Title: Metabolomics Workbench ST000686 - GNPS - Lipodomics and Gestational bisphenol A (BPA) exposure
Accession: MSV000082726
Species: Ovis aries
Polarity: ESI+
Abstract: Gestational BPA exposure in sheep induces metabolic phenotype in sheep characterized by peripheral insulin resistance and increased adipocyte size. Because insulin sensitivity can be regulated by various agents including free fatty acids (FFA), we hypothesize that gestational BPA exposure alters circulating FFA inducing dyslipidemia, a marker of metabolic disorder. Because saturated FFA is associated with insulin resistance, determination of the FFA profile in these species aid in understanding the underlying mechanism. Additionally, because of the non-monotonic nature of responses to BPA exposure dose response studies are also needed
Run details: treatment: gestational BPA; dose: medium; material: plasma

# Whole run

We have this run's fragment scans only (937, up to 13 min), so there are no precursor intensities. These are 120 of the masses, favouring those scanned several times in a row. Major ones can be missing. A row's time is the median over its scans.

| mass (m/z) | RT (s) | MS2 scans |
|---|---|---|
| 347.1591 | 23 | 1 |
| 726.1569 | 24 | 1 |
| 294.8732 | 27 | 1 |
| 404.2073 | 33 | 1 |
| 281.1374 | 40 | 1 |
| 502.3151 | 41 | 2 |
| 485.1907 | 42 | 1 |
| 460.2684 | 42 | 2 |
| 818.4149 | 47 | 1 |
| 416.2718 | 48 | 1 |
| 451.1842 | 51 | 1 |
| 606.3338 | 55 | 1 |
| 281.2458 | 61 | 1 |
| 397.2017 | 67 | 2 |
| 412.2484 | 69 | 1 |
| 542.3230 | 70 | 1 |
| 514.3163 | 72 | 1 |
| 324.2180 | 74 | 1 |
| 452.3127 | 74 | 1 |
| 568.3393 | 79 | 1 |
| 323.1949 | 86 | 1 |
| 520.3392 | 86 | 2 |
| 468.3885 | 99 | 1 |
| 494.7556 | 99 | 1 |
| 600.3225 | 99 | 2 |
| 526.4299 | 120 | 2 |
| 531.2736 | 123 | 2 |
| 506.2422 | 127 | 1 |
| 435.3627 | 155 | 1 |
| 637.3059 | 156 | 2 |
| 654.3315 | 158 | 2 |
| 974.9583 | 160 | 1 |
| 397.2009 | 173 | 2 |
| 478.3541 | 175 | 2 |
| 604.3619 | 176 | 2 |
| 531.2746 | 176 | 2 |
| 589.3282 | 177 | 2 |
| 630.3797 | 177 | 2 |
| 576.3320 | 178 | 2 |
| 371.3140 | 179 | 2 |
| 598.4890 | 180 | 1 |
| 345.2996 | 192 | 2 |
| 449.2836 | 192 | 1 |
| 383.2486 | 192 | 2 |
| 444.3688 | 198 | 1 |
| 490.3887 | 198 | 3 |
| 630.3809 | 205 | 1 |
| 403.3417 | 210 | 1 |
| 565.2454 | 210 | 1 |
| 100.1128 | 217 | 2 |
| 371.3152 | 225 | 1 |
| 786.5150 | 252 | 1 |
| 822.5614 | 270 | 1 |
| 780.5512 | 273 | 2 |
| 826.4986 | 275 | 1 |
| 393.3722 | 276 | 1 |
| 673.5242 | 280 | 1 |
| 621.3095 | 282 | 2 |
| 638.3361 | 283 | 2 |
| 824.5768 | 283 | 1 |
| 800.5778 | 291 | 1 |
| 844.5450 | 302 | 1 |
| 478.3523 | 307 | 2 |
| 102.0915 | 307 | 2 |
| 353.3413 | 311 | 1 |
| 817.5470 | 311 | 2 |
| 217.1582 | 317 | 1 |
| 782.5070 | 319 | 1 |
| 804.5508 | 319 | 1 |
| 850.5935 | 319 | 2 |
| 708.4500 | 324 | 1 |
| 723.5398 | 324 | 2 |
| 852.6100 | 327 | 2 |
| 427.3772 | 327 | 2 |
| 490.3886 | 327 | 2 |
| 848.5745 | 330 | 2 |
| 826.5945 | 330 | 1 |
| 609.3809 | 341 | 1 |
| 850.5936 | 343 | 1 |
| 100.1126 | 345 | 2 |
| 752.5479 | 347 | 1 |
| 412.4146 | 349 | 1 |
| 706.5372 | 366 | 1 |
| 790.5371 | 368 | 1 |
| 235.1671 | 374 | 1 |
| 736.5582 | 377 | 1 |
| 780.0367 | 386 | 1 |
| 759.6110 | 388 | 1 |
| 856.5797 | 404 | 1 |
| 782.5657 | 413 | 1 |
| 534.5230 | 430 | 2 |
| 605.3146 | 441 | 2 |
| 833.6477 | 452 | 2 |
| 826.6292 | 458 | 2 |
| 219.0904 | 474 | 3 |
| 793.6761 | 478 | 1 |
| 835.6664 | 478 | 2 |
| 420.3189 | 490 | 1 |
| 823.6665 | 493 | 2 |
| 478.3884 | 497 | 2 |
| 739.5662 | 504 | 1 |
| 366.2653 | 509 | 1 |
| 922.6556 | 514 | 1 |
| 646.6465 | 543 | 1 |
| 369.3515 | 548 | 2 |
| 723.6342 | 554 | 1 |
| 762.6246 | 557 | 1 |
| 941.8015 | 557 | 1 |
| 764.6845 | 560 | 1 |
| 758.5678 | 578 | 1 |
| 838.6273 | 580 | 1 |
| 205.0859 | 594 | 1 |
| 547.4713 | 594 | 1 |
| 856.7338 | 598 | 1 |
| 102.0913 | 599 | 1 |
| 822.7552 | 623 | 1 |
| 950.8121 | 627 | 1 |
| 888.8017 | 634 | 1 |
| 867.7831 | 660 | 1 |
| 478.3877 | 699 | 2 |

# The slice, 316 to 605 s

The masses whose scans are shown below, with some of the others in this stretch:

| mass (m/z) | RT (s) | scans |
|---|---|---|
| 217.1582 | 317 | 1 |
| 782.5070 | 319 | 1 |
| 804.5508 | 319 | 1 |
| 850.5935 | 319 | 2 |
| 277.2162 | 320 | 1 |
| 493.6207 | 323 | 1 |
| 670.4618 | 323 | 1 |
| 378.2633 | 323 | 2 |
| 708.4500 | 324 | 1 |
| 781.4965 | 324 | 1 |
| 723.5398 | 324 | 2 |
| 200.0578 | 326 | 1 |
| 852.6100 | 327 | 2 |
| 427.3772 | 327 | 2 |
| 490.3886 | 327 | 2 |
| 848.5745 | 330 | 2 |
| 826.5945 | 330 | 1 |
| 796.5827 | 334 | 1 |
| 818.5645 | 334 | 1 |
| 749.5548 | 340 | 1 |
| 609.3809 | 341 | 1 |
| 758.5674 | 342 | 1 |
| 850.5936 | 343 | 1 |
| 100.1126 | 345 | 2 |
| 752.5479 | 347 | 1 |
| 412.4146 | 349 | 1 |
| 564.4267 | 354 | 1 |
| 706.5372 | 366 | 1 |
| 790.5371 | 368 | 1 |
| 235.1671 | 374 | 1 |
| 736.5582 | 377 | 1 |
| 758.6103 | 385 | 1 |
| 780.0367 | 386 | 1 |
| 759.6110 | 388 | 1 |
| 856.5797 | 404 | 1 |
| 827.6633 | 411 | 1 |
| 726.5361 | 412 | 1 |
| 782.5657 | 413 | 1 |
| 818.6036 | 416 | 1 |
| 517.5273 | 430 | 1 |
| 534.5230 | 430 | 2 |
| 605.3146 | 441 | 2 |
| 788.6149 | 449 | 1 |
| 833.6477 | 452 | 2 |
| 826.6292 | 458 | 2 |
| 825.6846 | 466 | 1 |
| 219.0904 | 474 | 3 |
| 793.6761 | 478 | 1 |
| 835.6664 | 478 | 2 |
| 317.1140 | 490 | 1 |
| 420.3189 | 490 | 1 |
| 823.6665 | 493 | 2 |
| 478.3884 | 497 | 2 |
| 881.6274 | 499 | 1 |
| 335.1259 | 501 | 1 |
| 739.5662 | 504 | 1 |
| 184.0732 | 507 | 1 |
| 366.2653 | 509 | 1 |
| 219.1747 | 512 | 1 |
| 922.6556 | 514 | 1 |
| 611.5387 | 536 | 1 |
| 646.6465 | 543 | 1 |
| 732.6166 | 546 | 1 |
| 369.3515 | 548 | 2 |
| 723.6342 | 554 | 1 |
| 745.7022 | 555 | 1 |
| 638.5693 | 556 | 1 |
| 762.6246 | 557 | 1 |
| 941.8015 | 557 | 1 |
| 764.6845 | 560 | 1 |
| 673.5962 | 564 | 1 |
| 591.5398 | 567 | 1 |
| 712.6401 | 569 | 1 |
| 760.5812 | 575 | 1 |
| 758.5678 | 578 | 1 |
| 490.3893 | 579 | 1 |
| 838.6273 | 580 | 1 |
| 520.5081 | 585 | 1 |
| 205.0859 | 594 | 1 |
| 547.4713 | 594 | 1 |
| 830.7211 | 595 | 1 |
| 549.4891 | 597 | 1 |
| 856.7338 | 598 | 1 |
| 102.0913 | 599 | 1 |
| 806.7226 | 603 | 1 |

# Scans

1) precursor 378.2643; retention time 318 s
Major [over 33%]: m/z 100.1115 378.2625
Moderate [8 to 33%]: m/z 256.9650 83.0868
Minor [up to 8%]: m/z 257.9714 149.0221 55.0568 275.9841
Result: Likely formula C22H35NO4 ([M+H]+, ion C22H36NO4+). Estimated probability 0.93. Class: Benzene and substituted derivatives.
Peak formulas, by exact mass:
- 100.1115: C6H14N+
- 378.2625: precursor

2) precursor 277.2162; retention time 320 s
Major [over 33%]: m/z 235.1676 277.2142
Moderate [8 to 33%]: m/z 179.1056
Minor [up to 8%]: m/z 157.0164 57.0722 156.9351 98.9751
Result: Likely formula C18H28O2 ([M+H]+, ion C18H29O2+). Estimated probability 0.97.
Peak formulas, by exact mass:
- 179.1056: C11H15O2+
- 235.1676: C15H23O2+
- 277.2142: precursor

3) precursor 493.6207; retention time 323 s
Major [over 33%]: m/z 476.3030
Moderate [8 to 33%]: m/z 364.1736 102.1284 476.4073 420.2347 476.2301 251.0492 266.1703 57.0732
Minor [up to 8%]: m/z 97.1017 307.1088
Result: Small ions: 102.1284 C6H16N+, 97.1017 C7H13+.

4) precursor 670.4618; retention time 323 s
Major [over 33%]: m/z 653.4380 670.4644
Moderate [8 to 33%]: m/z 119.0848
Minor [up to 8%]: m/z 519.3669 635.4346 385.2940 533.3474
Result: Likely formula C40H60O7 ([M+NH4]+, ion C40H64NO7+). Estimated probability 0.78.
Peak formulas, by exact mass:
- 119.0848: C9H11+
- 519.3669: C31H51O6+
- 653.4380: C40H61O7+
- 670.4644: precursor

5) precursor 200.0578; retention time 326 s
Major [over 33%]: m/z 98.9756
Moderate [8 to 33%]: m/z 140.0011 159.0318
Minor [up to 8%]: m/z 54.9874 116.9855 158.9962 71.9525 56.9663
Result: Likely calcium adduct ion: CaC7H14NO3+. Estimated probability 0.58.

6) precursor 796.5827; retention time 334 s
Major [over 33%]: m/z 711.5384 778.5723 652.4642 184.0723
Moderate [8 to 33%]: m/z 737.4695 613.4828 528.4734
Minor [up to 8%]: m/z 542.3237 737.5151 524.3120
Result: The ion is C45H83NO8P+. Estimated probability 0.92. Class: Glycerophospholipids.
Peak formulas, by exact mass:
- 184.0723: C5H15NO4P+
- 652.4642: C37H67NO6P+
- 778.5723: C45H81NO7P+

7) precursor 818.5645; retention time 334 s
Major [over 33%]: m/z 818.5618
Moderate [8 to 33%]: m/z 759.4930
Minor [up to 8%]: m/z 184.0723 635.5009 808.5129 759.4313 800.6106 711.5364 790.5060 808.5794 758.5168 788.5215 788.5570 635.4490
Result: Best ion formula, uncertain: C45H82NNaO8P+.
Peak formulas, by exact mass:
- 759.4930: C42H73NaO8P+
- 818.5618: precursor

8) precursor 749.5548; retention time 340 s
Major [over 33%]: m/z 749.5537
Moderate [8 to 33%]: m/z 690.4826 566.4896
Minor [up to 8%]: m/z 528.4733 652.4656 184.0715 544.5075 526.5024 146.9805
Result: Likely formula C41H79N2O6P ([M+Na]+, ion C41H79N2NaO6P+). Estimated probability 0.97. Class: Sphingolipids.
Peak formulas, by exact mass:
- 690.4826: C38H70NNaO6P+
- 749.5537: precursor

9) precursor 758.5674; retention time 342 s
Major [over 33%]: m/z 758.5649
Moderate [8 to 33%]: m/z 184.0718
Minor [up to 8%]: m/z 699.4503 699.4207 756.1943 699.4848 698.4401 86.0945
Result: Level 3: PC 34:2 | C42H80NO8P | [M+H]+. Only the total of carbons and double bonds is known.
Peak formulas, by exact mass:
- 184.0718: C5H15NO4P+
- 758.5649: precursor

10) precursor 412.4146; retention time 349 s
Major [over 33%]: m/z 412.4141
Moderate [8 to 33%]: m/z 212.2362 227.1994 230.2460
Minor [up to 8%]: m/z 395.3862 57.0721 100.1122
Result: Likely formula C26H53NO2 ([M+H]+, ion C26H54NO2+). Estimated probability 1.00. Class: Fatty Acyls.
Chance of each structure for C26H53NO2 [M+H]+:
- CCCCCCCCCCCCNCCOC(=O)CCCCCCCCCCC (in silico) 0.14
- not listed 0.86
Peak formulas, by exact mass:
- 212.2362: C14H30N+
- 227.1994: C14H27O2+
- 230.2460: C14H32NO+
- 395.3862: C26H51O2+
- 412.4141: precursor

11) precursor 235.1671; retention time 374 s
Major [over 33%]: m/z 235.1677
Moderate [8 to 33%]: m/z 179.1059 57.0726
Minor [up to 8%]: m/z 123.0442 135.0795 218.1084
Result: Tentatively 3,5-Ditert-butyl-4-hydroxybenzaldehyde, CC(C)(C)c1cc(C=O)cc(C(C)(C)C)c1O or a related isomer (C15H22O2, [M+H]+). Estimated probability 0.58.
Chance of each structure for C15H22O2 [M+H]+:
- 3,5-Ditert-butyl-4-hydroxybenzaldehyde, CC(C)(C)c1cc(C=O)cc(C(C)(C)C)c1O 0.44
- 3,5-Di-tert-butylsalicylaldehyde, CC(C)(C)c1cc(C=O)c(O)c(C(C)(C)C)c1 0.06
- not listed 0.50
Peak formulas, by exact mass:
- 123.0442: C7H7O2+
- 135.0795: C9H11O+
- 179.1059: C11H15O2+
- 235.1677: precursor

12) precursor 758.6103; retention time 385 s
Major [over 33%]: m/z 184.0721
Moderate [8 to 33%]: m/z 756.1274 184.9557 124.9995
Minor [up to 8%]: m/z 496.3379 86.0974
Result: Formula candidates: C43H85NO7P+, score 0.13.

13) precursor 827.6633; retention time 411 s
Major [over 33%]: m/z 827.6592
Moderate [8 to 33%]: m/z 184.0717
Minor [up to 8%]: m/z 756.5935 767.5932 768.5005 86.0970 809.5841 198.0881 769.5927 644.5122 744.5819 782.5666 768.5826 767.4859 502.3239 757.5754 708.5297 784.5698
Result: Best ion formula, uncertain: C47H92N2O7P+. Another ion of the same compound would help confirm this. Estimated probability 0.65.
Peak formulas, by exact mass:
- 86.0970: C5H12N+
- 184.0717: C5H15NO4P+
- 198.0881: C6H17NO4P+
- 744.5819: C46H81O5P+•
- 756.5935: C43H83NO7P+
- 767.5932: C45H84O7P+
- 768.5826: C44H83NO7P+
- 769.5927: C44H84NO7P+•
- 827.6592: precursor

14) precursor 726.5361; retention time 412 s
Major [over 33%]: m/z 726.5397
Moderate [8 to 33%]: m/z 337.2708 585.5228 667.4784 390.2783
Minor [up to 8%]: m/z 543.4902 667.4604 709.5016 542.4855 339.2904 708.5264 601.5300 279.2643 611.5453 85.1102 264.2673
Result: Likely the lipid PE O-36:4 (C41H76NO7P, [M+H]+). This scan alone may not settle the call. Estimated probability 0.71.
Peak formulas, by exact mass:
- 264.2673: C18H34N+
- 337.2708: C21H37O3+
- 339.2904: C21H39O3+
- 585.5228: C39H69O3+
- 601.5300: C36H74O4P+
- 708.5264: C41H75NO6P+
- 726.5397: precursor

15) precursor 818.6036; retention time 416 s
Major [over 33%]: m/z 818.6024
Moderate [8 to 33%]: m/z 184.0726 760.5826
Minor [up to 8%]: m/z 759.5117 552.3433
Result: Likely formula C48H84NO7P ([M+H]+, ion C48H85NO7P+). Estimated probability 0.82.
Peak formulas, by exact mass:
- 184.0726: C5H15NO4P+
- 818.6024: precursor

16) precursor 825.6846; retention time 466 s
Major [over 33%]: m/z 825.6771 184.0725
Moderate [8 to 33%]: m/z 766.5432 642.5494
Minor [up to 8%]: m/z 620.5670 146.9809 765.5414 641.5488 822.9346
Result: Tentatively the lipid SM 43:3;O2 (C48H93N2O6P, [M+H]+).

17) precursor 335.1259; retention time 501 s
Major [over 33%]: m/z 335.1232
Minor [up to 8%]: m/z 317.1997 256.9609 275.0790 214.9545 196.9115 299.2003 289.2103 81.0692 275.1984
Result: The ion is C19H20NaO4+. Another ion of the same compound would help confirm this.

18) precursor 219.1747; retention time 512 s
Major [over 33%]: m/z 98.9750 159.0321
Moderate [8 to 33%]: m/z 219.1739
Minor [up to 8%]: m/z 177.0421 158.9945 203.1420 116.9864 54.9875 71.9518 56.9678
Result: Best ion formula, uncertain: C15H23O+. This spectrum alone may not be enough to confirm it. Much of the strong signal is not assigned to this ion.

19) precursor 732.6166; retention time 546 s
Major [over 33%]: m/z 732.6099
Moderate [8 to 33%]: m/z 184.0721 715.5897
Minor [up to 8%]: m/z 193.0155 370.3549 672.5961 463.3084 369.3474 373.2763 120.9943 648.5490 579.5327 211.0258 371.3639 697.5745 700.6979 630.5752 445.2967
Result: Neutral losses: NH3 to 715.5897, C2H4O2 to 672.5961.

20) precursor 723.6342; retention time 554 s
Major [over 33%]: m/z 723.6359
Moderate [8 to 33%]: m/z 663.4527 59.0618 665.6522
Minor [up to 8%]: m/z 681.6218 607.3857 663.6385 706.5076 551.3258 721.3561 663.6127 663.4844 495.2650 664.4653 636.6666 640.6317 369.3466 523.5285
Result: Neutral losses: C2H2O to 681.6218, C2H4O2 to 663.6127.

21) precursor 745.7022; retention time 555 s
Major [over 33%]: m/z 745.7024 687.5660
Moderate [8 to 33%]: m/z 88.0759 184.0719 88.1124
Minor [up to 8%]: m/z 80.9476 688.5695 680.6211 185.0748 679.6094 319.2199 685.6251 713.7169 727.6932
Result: Small ions: 88.1124 C5H14N+, 88.0759 C4H10NO+.

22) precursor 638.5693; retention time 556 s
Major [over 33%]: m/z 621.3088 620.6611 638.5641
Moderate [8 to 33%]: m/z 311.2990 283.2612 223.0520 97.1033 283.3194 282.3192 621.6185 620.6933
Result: Best ion formula, uncertain: C39H76NO5+.

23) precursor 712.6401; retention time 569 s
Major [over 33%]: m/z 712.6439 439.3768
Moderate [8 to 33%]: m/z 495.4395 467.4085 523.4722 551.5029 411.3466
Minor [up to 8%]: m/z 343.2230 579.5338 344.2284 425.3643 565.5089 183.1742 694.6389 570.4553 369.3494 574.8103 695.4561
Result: Lipid: TG 40:0 (C43H82O6, [M+NH4]+). Sum composition; the individual chains are not resolved.
Peak formulas, by exact mass:
- 411.3466: C25H47O4+
- 439.3768: C27H51O4+
- 467.4085: C29H55O4+
- 495.4395: C31H59O4+
- 523.4722: C33H63O4+
- 551.5029: C35H67O4+
- 579.5338: C37H71O4+
- 712.6439: precursor

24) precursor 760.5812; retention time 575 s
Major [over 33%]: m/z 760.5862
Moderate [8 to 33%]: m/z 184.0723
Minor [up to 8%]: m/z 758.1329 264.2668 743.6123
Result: Likely formula C42H82NO8P ([M+H]+, ion C42H83NO8P+). Estimated probability 0.89. Class: Glycerophospholipids.
Peak formulas, by exact mass:
- 184.0723: C5H15NO4P+
- 760.5862: precursor

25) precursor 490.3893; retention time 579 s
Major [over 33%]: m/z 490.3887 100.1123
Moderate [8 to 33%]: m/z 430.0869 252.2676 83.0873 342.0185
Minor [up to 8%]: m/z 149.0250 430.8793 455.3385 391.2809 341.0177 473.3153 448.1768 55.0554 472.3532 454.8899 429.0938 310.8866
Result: Small ions: 100.1123 C6H14N+. Formula candidates: C30H52NO4+, score 0.37.

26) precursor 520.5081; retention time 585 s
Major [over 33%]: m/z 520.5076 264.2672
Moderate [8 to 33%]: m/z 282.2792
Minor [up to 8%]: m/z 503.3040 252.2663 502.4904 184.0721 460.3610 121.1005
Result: [M+H-H2O]+ of Cer 18:1;O2/16:0, C34H67NO3 (rule-based lipid annotation). Double-bond positions are not determined.
Peak formulas, by exact mass:
- 252.2663: C17H34N+
- 264.2672: C18H34N+
- 282.2792: C18H36NO+
- 520.5076: precursor

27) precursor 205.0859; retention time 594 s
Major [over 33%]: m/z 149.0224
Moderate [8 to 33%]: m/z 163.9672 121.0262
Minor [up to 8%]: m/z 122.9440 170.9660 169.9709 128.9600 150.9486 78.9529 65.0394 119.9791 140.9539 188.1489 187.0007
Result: Likely Monobutyl phthalate, CCCCOC(=O)c1ccccc1C(=O)O or a close isomer (C12H14O4, [M+H-H2O]+). Estimated probability 0.82. Class: Benzene and substituted derivatives.
Chance of each structure for C12H14O4 [M+H-H2O]+:
- Monobutyl phthalate, CCCCOC(=O)c1ccccc1C(=O)O 0.39
- not listed 0.61
Peak formulas, by exact mass:
- 149.0224: C8H5O3+

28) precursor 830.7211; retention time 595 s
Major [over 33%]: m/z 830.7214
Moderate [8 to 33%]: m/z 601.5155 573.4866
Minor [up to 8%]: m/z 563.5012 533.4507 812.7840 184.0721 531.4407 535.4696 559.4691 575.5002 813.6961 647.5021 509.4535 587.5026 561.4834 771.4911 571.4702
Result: Lipid: TG 49:4 (C52H92O6, [M+NH4]+).
Peak formulas, by exact mass:
- 509.4535: C32H61O4+
- 531.4407: C34H59O4+
- 535.4696: C34H63O4+
- 559.4691: C36H63O4+
- 561.4834: C36H65O4+
- 563.5012: C36H67O4+
- 571.4702: C37H63O4+
- 573.4866: C37H65O4+
- 575.5002: C37H67O4+
- 587.5026: C38H67O4+
- 601.5155: C39H69O4+
- 813.6961: C52H93O6+
- 830.7214: precursor

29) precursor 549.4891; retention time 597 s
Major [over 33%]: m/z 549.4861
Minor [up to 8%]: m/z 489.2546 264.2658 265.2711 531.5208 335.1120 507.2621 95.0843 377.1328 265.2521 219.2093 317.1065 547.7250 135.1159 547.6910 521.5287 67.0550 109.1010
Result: Small ions: 135.1159 C10H15+, 109.1010 C8H13+, 67.0550 C5H7+.

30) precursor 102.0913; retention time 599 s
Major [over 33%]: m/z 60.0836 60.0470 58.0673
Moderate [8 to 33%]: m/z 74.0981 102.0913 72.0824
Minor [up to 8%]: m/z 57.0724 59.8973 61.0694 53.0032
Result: Best ion formula, uncertain: C5H12NO+.

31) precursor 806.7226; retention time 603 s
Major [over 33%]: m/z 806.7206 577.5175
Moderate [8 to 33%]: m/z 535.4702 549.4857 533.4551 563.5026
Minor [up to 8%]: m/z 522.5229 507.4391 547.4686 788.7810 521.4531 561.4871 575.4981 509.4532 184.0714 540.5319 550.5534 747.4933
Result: triacylglycerol; TG 47:2; C50H92O6; [M+NH4]+. Only the total of carbons and double bonds is known.
Peak formulas, by exact mass:
- 507.4391: C32H59O4+
- 509.4532: C32H61O4+
- 521.4531: C33H61O4+
- 522.5229: C34H68NO2+
- 533.4551: C34H61O4+
- 535.4702: C34H63O4+
- 547.4686: C35H63O4+
- 549.4857: C35H65O4+
- 561.4871: C36H65O4+
- 563.5026: C36H67O4+
- 575.4981: C37H67O4+
- 577.5175: C37H69O4+
- 806.7206: precursor

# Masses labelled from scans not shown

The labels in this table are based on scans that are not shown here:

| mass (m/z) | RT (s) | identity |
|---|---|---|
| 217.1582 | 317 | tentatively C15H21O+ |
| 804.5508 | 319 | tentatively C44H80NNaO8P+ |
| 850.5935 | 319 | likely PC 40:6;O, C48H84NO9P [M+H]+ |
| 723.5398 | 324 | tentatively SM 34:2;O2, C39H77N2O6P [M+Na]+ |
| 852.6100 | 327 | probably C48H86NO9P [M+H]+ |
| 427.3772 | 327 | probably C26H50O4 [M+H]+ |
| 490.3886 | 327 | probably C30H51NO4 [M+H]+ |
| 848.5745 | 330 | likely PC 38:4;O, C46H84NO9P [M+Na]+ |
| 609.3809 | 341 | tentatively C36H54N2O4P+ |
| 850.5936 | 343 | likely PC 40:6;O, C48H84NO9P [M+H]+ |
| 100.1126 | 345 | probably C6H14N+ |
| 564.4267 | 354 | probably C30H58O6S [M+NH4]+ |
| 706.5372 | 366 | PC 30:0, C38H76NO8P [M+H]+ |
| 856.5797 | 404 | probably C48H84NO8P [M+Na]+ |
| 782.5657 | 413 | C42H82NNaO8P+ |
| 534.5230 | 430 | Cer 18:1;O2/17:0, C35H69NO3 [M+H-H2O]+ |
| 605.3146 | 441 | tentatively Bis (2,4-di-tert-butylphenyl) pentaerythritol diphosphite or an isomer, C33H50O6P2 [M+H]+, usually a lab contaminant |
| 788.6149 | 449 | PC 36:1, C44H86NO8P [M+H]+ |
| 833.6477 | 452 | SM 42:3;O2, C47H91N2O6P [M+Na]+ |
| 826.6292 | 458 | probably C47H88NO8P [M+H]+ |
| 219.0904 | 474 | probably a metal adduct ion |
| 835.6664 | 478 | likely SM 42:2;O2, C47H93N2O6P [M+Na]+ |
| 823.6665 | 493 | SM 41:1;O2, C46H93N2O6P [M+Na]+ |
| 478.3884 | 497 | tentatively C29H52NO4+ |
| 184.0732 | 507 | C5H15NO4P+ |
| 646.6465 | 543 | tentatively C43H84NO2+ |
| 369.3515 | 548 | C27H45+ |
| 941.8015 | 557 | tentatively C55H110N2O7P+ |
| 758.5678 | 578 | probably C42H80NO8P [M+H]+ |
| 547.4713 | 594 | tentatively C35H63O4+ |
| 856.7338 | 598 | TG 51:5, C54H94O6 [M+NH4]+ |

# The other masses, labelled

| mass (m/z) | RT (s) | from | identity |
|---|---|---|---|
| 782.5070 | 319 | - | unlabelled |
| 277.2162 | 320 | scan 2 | probably C18H28O2 [M+H]+ |
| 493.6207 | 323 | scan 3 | unlabelled |
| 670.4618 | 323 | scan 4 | probably C40H60O7 [M+NH4]+ |
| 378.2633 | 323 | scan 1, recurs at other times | probably C22H35NO4 [M+H]+ (perhaps background, or a peak's tail) |
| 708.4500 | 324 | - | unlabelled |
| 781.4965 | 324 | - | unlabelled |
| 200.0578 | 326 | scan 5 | probably a calcium adduct ion |
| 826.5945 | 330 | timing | probably [M+H]+ of the molecule that gives 848.5745 (likely PC 38:4;O) |
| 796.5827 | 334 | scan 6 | C45H83NO8P+ |
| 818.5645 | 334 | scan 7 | tentatively C45H82NNaO8P+ |
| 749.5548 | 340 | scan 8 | probably C41H79N2O6P [M+Na]+ |
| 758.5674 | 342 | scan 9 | PC 34:2, C42H80NO8P [M+H]+ |
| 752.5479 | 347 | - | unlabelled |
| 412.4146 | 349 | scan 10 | probably C26H53NO2 [M+H]+ |
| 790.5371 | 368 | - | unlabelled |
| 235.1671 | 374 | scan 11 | tentatively 3,5-Ditert-butyl-4-hydroxybenzaldehyde or an isomer, C15H22O2 [M+H]+, usually a lab contaminant |
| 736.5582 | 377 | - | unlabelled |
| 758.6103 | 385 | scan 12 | unlabelled |
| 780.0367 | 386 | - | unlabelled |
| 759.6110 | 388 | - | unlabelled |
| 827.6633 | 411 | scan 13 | tentatively C47H92N2O7P+ |
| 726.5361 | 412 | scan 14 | likely PE O-36:4, C41H76NO7P [M+H]+ |
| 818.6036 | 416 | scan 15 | probably C48H84NO7P [M+H]+ |
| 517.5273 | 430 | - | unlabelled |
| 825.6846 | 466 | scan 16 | tentatively SM 43:3;O2, C48H93N2O6P [M+H]+ |
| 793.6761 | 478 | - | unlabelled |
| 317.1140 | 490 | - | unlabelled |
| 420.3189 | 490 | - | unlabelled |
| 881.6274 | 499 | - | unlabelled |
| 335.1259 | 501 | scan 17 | probably C19H20NaO4+ |
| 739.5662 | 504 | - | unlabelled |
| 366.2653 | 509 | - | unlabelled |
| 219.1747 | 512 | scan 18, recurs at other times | tentatively C15H23O+ (the spectrum may be mixed) (perhaps background, or a peak's tail) |
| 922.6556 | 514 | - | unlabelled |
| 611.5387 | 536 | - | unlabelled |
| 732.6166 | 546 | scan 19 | unlabelled |
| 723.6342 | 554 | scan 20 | unlabelled |
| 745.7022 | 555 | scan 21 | unlabelled |
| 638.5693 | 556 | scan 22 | tentatively C39H76NO5+ |
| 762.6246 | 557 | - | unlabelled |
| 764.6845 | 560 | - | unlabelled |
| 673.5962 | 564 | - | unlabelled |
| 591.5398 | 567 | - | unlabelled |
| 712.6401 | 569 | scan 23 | TG 40:0, C43H82O6 [M+NH4]+ |
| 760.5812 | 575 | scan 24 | probably C42H82NO8P [M+H]+ |
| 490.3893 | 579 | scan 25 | unlabelled |
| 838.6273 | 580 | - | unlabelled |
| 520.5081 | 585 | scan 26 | Cer 18:1;O2/16:0, C34H67NO3 [M+H-H2O]+ |
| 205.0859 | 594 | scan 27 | likely Monobutyl phthalate or an isomer, C12H14O4 [M+H-H2O]+, usually a lab contaminant |
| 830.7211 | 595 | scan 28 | TG 49:4, C52H92O6 [M+NH4]+ |
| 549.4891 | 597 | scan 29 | unlabelled |
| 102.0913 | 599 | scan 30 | tentatively C5H12NO+ |
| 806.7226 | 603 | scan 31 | TG 47:2, C50H92O6 [M+NH4]+ |

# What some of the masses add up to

- At 330 s, 2 masses probably come from one molecule, likely PC 38:4;O (C46H84NO9P): 848.5745 [M+Na]+ and 826.5945 [M+H]+.